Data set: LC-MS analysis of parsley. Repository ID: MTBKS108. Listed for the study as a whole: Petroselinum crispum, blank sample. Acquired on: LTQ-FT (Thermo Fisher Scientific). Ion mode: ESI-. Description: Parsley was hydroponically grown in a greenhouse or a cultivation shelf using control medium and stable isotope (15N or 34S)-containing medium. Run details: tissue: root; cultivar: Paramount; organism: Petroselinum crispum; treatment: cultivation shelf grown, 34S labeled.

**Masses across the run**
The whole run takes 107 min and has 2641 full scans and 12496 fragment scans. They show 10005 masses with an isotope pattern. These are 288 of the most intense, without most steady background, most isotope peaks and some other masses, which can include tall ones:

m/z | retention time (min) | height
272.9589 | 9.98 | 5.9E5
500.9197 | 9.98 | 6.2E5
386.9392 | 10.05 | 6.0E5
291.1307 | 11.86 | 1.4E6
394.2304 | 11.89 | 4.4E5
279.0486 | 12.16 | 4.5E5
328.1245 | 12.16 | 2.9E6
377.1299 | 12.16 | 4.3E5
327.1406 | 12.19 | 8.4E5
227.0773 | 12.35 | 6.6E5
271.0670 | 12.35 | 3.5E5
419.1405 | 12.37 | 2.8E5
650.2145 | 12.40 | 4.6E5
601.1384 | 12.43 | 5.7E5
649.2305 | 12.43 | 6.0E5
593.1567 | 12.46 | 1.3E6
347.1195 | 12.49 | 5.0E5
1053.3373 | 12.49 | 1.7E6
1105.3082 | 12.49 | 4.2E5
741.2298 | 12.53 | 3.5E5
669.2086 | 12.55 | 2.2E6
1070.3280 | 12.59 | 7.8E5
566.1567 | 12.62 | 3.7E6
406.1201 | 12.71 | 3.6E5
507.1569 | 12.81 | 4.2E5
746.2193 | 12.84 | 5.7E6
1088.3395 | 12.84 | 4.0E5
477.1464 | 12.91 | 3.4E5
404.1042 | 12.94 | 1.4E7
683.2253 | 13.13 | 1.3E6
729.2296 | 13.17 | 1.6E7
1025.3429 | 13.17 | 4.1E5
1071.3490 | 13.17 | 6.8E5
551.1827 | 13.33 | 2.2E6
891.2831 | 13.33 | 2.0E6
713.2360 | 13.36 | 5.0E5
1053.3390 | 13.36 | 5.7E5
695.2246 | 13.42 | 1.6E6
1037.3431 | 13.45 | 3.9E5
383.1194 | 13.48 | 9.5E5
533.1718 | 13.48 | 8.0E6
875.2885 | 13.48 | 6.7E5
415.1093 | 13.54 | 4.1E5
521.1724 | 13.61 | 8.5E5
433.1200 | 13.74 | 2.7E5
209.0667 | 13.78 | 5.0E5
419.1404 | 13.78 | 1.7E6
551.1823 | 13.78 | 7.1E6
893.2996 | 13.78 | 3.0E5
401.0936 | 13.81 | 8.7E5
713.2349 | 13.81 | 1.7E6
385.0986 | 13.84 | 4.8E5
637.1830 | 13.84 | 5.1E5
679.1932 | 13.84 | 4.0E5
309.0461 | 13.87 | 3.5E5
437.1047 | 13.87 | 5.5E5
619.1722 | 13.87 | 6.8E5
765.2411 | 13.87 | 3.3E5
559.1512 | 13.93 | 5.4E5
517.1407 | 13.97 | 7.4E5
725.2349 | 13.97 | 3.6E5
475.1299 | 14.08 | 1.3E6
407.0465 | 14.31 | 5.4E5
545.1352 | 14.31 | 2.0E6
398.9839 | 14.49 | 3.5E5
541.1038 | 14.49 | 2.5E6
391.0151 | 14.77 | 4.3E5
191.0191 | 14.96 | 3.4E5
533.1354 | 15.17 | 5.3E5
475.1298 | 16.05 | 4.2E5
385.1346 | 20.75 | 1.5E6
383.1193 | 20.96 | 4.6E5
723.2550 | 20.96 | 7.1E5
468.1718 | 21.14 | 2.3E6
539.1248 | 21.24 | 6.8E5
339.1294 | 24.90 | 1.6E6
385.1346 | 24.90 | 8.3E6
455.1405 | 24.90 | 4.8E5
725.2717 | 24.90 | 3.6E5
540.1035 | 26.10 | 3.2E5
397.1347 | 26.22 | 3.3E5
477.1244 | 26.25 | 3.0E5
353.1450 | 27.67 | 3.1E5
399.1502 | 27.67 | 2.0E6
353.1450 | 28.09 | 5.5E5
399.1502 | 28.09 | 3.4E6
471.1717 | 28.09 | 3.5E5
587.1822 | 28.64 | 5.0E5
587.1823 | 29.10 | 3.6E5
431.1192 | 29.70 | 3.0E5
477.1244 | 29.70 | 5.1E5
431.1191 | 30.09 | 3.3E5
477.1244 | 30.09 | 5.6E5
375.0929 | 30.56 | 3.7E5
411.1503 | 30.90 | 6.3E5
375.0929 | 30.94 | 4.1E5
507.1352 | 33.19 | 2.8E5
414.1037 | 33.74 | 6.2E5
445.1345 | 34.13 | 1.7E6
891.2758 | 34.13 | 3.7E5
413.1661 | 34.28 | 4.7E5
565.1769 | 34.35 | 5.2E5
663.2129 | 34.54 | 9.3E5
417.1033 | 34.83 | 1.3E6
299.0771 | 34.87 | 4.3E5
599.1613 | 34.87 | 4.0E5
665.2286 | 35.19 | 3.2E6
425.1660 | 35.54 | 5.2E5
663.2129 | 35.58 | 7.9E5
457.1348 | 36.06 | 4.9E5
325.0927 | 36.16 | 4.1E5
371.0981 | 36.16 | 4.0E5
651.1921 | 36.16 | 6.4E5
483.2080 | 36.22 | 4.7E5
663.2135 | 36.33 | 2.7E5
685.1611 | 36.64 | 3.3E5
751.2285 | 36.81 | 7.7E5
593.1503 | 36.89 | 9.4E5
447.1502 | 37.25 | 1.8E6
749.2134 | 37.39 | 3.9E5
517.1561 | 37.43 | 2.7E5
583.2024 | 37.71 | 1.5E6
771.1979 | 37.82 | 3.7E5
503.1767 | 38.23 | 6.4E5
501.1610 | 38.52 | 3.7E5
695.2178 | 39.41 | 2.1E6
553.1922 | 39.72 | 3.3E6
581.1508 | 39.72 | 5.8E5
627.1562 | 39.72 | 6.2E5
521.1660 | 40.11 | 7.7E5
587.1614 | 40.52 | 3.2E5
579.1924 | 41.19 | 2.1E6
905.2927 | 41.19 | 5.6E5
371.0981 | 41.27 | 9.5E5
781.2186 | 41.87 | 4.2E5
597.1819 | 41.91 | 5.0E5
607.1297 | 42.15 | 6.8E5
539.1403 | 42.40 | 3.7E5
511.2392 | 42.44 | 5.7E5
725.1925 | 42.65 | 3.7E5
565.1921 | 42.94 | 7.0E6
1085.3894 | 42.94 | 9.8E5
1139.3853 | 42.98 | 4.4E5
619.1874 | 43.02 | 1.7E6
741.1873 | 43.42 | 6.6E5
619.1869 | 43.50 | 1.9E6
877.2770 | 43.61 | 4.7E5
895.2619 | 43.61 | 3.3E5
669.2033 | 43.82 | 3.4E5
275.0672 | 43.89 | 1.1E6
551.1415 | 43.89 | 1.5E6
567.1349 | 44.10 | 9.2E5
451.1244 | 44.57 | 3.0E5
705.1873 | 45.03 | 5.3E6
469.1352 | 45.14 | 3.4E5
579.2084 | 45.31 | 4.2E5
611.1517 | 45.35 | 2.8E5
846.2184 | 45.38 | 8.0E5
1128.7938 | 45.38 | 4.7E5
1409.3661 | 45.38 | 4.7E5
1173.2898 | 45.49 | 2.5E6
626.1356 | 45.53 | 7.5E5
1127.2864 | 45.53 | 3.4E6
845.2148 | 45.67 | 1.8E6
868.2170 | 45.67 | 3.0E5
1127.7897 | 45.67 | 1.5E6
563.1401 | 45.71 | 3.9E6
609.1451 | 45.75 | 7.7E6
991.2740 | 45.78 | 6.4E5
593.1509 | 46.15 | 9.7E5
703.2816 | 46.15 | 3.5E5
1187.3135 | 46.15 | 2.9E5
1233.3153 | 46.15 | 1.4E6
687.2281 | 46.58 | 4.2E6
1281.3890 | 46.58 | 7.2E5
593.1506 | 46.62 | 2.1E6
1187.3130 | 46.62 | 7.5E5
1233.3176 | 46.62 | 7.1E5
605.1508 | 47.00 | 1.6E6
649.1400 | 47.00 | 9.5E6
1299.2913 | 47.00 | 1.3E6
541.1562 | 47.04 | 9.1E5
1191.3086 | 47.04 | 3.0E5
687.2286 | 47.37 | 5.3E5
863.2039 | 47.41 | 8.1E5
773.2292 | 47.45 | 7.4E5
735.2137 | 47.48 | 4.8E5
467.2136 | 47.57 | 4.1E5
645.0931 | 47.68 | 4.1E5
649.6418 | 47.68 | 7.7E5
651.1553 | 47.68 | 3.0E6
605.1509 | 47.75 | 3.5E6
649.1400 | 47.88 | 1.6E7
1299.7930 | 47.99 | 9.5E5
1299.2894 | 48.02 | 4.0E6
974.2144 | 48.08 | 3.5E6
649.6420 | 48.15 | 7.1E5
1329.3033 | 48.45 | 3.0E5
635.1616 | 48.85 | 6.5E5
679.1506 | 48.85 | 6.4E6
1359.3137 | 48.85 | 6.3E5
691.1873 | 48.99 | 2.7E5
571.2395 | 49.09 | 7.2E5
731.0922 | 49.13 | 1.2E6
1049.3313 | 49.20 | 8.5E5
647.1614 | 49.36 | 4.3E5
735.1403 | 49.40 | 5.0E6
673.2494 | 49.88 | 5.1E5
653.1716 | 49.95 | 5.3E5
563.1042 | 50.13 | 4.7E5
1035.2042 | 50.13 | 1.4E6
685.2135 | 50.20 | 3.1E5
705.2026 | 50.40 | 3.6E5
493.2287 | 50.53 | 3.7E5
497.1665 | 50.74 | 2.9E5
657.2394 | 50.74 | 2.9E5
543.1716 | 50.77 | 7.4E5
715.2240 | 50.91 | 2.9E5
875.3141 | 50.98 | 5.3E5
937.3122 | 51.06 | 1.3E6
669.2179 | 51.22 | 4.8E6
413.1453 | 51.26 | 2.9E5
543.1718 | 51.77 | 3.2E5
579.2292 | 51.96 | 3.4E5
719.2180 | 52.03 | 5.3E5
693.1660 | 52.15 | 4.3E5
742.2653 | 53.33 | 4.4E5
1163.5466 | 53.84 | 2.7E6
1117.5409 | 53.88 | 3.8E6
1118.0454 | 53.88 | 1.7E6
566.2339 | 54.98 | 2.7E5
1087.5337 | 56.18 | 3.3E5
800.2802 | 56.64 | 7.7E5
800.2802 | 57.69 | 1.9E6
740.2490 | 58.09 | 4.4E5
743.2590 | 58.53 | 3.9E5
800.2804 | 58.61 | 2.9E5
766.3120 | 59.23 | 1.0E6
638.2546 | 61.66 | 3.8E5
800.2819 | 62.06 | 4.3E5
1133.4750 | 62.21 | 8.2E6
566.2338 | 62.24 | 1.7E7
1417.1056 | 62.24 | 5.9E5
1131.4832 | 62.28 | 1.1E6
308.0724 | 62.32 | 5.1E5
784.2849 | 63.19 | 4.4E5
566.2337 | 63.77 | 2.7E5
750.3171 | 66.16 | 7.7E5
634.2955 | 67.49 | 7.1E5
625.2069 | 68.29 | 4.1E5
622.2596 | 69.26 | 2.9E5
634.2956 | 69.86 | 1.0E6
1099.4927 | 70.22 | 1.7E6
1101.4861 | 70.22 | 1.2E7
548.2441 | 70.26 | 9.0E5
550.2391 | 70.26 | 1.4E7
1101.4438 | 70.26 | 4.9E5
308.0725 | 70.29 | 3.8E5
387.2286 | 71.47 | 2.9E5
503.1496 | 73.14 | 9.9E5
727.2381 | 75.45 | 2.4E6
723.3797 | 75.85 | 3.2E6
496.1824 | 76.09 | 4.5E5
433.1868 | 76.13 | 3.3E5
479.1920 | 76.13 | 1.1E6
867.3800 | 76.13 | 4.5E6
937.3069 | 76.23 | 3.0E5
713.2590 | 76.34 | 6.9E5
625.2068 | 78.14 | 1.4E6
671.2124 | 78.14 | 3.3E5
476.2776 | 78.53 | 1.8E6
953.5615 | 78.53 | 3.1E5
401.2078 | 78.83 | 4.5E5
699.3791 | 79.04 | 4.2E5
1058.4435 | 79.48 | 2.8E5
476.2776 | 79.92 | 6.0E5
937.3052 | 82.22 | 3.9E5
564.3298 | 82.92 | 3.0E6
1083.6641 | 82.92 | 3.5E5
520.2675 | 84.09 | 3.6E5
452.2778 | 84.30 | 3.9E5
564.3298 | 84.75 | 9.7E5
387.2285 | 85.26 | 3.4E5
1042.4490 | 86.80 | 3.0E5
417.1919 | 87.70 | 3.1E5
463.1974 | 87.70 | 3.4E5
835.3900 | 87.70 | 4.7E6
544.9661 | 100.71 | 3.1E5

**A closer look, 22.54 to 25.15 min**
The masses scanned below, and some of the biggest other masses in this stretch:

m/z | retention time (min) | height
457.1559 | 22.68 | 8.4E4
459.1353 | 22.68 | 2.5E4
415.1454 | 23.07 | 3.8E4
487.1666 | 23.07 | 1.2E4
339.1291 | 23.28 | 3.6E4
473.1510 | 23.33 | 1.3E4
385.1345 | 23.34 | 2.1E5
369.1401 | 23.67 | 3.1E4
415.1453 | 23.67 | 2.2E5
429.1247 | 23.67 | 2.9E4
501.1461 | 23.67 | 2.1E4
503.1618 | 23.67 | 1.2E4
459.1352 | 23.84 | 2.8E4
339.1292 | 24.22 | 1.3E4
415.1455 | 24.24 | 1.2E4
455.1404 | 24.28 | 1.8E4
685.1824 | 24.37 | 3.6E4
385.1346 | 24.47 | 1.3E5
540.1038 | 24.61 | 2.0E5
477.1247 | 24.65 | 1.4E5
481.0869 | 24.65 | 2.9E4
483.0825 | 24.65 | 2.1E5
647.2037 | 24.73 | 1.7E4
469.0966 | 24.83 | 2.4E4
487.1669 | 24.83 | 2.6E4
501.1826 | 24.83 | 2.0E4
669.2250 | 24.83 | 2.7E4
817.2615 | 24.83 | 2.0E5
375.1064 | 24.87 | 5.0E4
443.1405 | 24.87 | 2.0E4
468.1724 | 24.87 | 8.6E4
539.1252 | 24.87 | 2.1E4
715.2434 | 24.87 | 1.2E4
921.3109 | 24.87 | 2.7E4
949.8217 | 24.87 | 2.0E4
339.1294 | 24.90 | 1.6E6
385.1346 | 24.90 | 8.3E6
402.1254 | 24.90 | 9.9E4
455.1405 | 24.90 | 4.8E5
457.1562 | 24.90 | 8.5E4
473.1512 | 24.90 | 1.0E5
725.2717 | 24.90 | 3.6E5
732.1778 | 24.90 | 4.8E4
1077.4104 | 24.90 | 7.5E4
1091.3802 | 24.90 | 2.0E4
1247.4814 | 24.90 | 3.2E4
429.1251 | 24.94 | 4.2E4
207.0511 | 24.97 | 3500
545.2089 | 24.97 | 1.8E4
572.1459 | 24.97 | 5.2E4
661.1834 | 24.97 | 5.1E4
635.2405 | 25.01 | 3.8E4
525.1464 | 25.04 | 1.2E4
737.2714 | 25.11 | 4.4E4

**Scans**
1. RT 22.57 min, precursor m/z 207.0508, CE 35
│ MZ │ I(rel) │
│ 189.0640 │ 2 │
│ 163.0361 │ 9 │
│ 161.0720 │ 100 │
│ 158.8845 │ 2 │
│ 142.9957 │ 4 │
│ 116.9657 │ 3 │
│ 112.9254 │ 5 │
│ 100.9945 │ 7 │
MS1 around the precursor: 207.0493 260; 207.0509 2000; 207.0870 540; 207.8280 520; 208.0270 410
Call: The ion is C7H11O7-. A better scan would help confirm this. Much of the strong signal is not assigned to this ion.

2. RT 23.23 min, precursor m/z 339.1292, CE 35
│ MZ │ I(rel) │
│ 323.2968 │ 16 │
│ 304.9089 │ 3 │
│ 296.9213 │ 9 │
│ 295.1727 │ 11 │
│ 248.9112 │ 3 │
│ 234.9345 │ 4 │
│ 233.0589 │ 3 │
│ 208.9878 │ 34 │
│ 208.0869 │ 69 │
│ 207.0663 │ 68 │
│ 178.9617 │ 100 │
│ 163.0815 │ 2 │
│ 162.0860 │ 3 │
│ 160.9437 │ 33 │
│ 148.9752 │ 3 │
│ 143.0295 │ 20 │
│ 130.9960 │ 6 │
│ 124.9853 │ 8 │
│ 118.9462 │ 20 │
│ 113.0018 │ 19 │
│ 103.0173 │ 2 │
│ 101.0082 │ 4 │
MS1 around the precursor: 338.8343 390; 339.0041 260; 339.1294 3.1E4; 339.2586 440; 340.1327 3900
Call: Best ion formula, uncertain: C13H23O10-. A better scan would help confirm this. Much of the strong signal is not assigned to this ion.

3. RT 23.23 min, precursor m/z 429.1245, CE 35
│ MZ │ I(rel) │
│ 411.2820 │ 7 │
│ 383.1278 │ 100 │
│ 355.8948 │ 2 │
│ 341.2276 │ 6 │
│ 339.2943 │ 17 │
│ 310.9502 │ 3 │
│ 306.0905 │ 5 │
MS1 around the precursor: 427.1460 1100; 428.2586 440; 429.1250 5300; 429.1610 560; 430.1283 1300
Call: Ranked ion formulas (unconfirmed): C19H27O7P2- 0.24.

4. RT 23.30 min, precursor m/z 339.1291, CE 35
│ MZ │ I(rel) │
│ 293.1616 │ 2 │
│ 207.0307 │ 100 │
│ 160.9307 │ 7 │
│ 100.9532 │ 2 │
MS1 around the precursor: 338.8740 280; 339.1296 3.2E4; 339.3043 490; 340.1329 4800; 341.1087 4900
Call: Best ion formula, uncertain: C13H23O10-. A better scan would help confirm this. Confidence 0.75.
Peak formulas, by exact mass:
m/z 207.0307 C10H7O5-

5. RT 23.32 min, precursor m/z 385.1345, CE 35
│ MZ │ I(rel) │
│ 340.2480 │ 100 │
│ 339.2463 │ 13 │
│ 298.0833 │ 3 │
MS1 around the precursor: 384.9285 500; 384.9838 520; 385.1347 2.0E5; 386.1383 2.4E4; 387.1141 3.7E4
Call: Best ion formula, uncertain: C14H25O12-. This ion alone may not settle the call. Much of the strong signal is not assigned to this ion.

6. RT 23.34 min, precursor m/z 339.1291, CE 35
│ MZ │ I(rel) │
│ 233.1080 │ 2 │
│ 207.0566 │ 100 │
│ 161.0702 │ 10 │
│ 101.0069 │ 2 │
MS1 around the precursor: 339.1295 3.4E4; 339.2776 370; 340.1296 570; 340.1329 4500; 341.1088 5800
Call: Best ion formula, uncertain: C13H23O10-. A better scan would help confirm this. Much of the strong signal is not assigned to this ion.

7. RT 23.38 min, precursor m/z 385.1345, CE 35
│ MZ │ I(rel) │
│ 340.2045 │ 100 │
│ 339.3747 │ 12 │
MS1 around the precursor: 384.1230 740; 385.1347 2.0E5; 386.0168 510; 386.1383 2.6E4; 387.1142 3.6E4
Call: Best ion formula, uncertain: C14H25O12-. This ion alone may not settle the call. Much of the strong signal is not assigned to this ion.

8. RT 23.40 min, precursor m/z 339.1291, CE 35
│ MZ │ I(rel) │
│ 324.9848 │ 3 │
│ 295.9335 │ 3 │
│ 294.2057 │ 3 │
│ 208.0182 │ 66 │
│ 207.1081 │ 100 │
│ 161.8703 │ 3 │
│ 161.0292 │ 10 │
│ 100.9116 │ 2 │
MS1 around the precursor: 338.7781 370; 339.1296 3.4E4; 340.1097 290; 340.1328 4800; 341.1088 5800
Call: Best ion formula, uncertain: C13H23O10-. A better scan would help confirm this.

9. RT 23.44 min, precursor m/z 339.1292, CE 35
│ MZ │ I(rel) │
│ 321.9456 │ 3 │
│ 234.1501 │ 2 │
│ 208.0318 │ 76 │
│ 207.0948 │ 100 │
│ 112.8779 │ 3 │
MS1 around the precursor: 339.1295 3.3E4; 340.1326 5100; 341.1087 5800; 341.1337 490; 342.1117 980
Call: Best ion formula, uncertain: C13H23O10-. A better scan would help confirm this. Much of the strong signal is not assigned to this ion.

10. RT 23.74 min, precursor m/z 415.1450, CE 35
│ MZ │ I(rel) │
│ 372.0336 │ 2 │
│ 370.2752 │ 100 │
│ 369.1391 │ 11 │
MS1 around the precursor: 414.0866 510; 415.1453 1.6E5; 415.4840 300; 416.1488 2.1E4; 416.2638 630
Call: Best ion formula, uncertain: C15H27O13-. Much of the strong signal is not assigned to this ion.

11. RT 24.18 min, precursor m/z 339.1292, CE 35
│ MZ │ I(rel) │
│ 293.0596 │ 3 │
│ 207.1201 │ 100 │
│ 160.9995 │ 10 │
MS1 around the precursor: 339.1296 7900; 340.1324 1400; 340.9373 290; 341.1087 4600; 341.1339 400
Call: Best ion formula, uncertain: C13H23O10-. A better scan would help confirm this. Much of the strong signal is not assigned to this ion.

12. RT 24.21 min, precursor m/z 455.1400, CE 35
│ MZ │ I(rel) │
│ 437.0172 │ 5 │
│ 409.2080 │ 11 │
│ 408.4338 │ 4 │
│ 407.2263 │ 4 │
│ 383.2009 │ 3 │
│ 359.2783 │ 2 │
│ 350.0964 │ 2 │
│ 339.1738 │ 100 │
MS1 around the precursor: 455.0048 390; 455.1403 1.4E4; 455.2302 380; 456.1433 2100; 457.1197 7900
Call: Ranked ion formulas (unconfirmed): C20H28N2O6PS- 0.12.

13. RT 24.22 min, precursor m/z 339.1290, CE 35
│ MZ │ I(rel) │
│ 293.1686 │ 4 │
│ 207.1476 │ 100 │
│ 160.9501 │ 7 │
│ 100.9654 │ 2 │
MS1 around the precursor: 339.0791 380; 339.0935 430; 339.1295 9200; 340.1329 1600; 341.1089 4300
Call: Best ion formula, uncertain: C13H23O10-. A better scan would help confirm this. Much of the strong signal is not assigned to this ion.

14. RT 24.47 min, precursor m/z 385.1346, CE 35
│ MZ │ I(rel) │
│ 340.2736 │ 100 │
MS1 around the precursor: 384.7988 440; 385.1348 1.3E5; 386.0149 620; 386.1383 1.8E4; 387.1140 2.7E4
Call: Best ion formula, uncertain: C14H25O12-. This ion alone may not settle the call. Much of the strong signal is not assigned to this ion.

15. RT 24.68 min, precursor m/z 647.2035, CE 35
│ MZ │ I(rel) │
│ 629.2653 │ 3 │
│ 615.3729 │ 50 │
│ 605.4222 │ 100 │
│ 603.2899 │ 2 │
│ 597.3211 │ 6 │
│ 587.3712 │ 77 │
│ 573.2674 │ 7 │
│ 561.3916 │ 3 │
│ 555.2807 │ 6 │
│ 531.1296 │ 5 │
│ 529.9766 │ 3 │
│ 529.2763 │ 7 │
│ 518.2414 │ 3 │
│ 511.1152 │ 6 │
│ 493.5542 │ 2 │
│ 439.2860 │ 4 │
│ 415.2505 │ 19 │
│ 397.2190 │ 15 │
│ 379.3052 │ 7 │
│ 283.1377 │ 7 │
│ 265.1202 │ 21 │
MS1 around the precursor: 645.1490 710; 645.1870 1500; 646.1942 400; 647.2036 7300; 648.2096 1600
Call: Best ion formula, uncertain: C24H39O20-. A better scan would help confirm this. Much of the strong signal is not assigned to this ion.

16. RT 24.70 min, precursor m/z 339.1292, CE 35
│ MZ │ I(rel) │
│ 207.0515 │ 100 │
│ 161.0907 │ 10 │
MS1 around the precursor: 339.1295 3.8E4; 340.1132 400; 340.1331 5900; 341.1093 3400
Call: Best ion formula, uncertain: C13H23O10-. Confidence 0.62.
Peak formulas, by exact mass:
m/z 207.0515 C7H11O7-

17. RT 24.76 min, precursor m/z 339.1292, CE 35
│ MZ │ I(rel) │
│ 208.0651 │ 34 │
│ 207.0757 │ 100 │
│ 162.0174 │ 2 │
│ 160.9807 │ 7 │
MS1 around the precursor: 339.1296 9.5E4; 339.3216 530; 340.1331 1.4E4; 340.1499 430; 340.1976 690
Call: Best ion formula, uncertain: C13H23O10-. A better scan would help confirm this. Much of the strong signal is not assigned to this ion.

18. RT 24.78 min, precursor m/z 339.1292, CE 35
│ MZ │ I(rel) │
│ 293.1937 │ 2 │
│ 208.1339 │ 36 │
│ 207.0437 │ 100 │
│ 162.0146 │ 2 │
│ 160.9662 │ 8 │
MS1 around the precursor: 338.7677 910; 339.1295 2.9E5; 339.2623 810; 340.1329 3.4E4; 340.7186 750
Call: Best ion formula, uncertain: C13H23O10-. A better scan would help confirm this. Much of the strong signal is not assigned to this ion.

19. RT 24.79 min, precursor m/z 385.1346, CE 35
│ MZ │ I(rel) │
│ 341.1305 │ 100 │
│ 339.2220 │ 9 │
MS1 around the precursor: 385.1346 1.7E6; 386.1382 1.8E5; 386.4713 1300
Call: Comes out with scan 16, and together they fit one molecule, C13H24O10, as [M-H]- there and [M+HCOO]- here. So this ion is probably C14H25O12-.

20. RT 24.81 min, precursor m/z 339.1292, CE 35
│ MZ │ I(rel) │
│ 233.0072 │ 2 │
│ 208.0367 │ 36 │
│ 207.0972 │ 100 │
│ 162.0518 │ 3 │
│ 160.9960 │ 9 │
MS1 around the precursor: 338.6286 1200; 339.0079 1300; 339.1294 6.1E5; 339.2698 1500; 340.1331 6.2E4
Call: Best ion formula, uncertain: C13H23O10-. A better scan would help confirm this. Much of the strong signal is not assigned to this ion.

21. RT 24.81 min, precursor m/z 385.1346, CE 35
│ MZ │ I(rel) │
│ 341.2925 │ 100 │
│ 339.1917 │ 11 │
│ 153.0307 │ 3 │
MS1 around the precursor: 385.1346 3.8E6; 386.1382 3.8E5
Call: Appears at about the same time as scan 16, and together they fit one molecule, C13H24O10, as [M-H]- there and [M+HCOO]- here. So this ion is probably C14H25O12-.

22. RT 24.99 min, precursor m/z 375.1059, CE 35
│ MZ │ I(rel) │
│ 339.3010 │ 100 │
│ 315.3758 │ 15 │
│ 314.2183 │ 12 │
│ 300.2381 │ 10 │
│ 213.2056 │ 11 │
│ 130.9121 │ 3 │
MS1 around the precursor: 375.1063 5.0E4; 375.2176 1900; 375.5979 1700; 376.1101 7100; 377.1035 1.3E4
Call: This mass peaks at the same time as that of scan 16, and together they fit one molecule, C13H24O10, as [M-H]- there and [M+Cl]- here. The ion is then C13H24ClO10-.

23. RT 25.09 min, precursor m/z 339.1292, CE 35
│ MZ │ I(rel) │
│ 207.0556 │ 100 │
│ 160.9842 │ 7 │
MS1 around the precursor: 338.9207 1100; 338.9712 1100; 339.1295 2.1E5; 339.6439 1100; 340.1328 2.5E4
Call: The ion is C13H23O10-. A better scan would help confirm this. Much of the strong signal is not assigned to this ion.

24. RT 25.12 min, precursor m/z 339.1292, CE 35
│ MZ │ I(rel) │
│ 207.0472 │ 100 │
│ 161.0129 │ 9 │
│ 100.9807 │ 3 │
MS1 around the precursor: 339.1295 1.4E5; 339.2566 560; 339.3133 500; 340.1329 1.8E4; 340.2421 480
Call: The ion is C13H23O10-. A better scan would help confirm this. Much of the strong signal is not assigned to this ion.

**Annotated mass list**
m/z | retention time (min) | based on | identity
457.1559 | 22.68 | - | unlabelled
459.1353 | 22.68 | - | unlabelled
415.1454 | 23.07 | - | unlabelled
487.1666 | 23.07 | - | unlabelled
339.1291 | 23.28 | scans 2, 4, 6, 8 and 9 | tentatively C13H23O10- (the spectrum may be mixed)
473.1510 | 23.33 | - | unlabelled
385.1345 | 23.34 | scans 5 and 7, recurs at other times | tentatively C14H25O12- (the spectrum may be mixed) (perhaps background, or a peak's tail)
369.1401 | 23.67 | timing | probably an in-source fragment of the molecule that gives 415.1453 (tentatively C15H27O13-)
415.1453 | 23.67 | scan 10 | tentatively C15H27O13- (the spectrum may be mixed)
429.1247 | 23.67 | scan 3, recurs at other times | unlabelled (perhaps background, or a peak's tail)
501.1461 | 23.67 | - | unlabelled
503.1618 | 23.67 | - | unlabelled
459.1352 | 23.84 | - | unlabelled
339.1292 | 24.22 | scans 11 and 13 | tentatively C13H23O10- (the spectrum may be mixed)
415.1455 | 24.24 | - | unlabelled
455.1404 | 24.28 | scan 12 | unlabelled
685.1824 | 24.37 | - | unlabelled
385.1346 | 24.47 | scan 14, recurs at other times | tentatively C14H25O12- (the spectrum may be mixed) (perhaps background, or a peak's tail)
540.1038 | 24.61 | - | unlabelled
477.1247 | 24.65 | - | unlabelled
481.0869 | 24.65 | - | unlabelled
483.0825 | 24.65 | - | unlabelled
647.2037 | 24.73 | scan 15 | tentatively C24H39O20- (the spectrum may be mixed)
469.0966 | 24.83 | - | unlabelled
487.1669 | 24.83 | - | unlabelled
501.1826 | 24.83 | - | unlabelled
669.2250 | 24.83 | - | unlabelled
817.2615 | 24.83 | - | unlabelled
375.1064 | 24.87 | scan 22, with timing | probably [M+Cl]- of the molecule that gives 385.1346 (tentatively C13H24O10)
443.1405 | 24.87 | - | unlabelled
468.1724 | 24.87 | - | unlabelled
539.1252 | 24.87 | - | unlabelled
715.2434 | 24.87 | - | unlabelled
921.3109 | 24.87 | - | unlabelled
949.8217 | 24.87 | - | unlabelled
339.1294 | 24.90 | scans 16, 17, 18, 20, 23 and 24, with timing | probably [M-H]- of the molecule that gives 385.1346 (tentatively C13H24O10)
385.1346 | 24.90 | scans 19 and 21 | tentatively C14H25O12- (the spectrum may be mixed), which with 339.1294, 375.1064 and 402.1254 fits [M+HCOO]- of C13H24O10
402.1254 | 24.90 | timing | probably [M+NO3]- of the molecule that gives 385.1346 (tentatively C13H24O10)
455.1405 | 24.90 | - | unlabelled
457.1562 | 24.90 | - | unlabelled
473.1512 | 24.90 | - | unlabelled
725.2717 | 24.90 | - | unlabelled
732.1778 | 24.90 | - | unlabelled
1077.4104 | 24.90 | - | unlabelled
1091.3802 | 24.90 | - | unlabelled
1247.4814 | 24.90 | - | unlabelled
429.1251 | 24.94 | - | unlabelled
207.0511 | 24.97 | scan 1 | probably C7H11O7- (the spectrum may be mixed)
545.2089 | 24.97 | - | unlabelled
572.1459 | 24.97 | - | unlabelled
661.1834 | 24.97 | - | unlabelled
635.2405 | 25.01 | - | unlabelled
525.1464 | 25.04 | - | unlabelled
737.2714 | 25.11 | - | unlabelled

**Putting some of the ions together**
- At 24.90 min, 4 masses probably come from one molecule, C13H24O10: 385.1346 [M+HCOO]-, 339.1294 [M-H]-, 375.1064 [M+Cl]- and 402.1254 [M+NO3]-.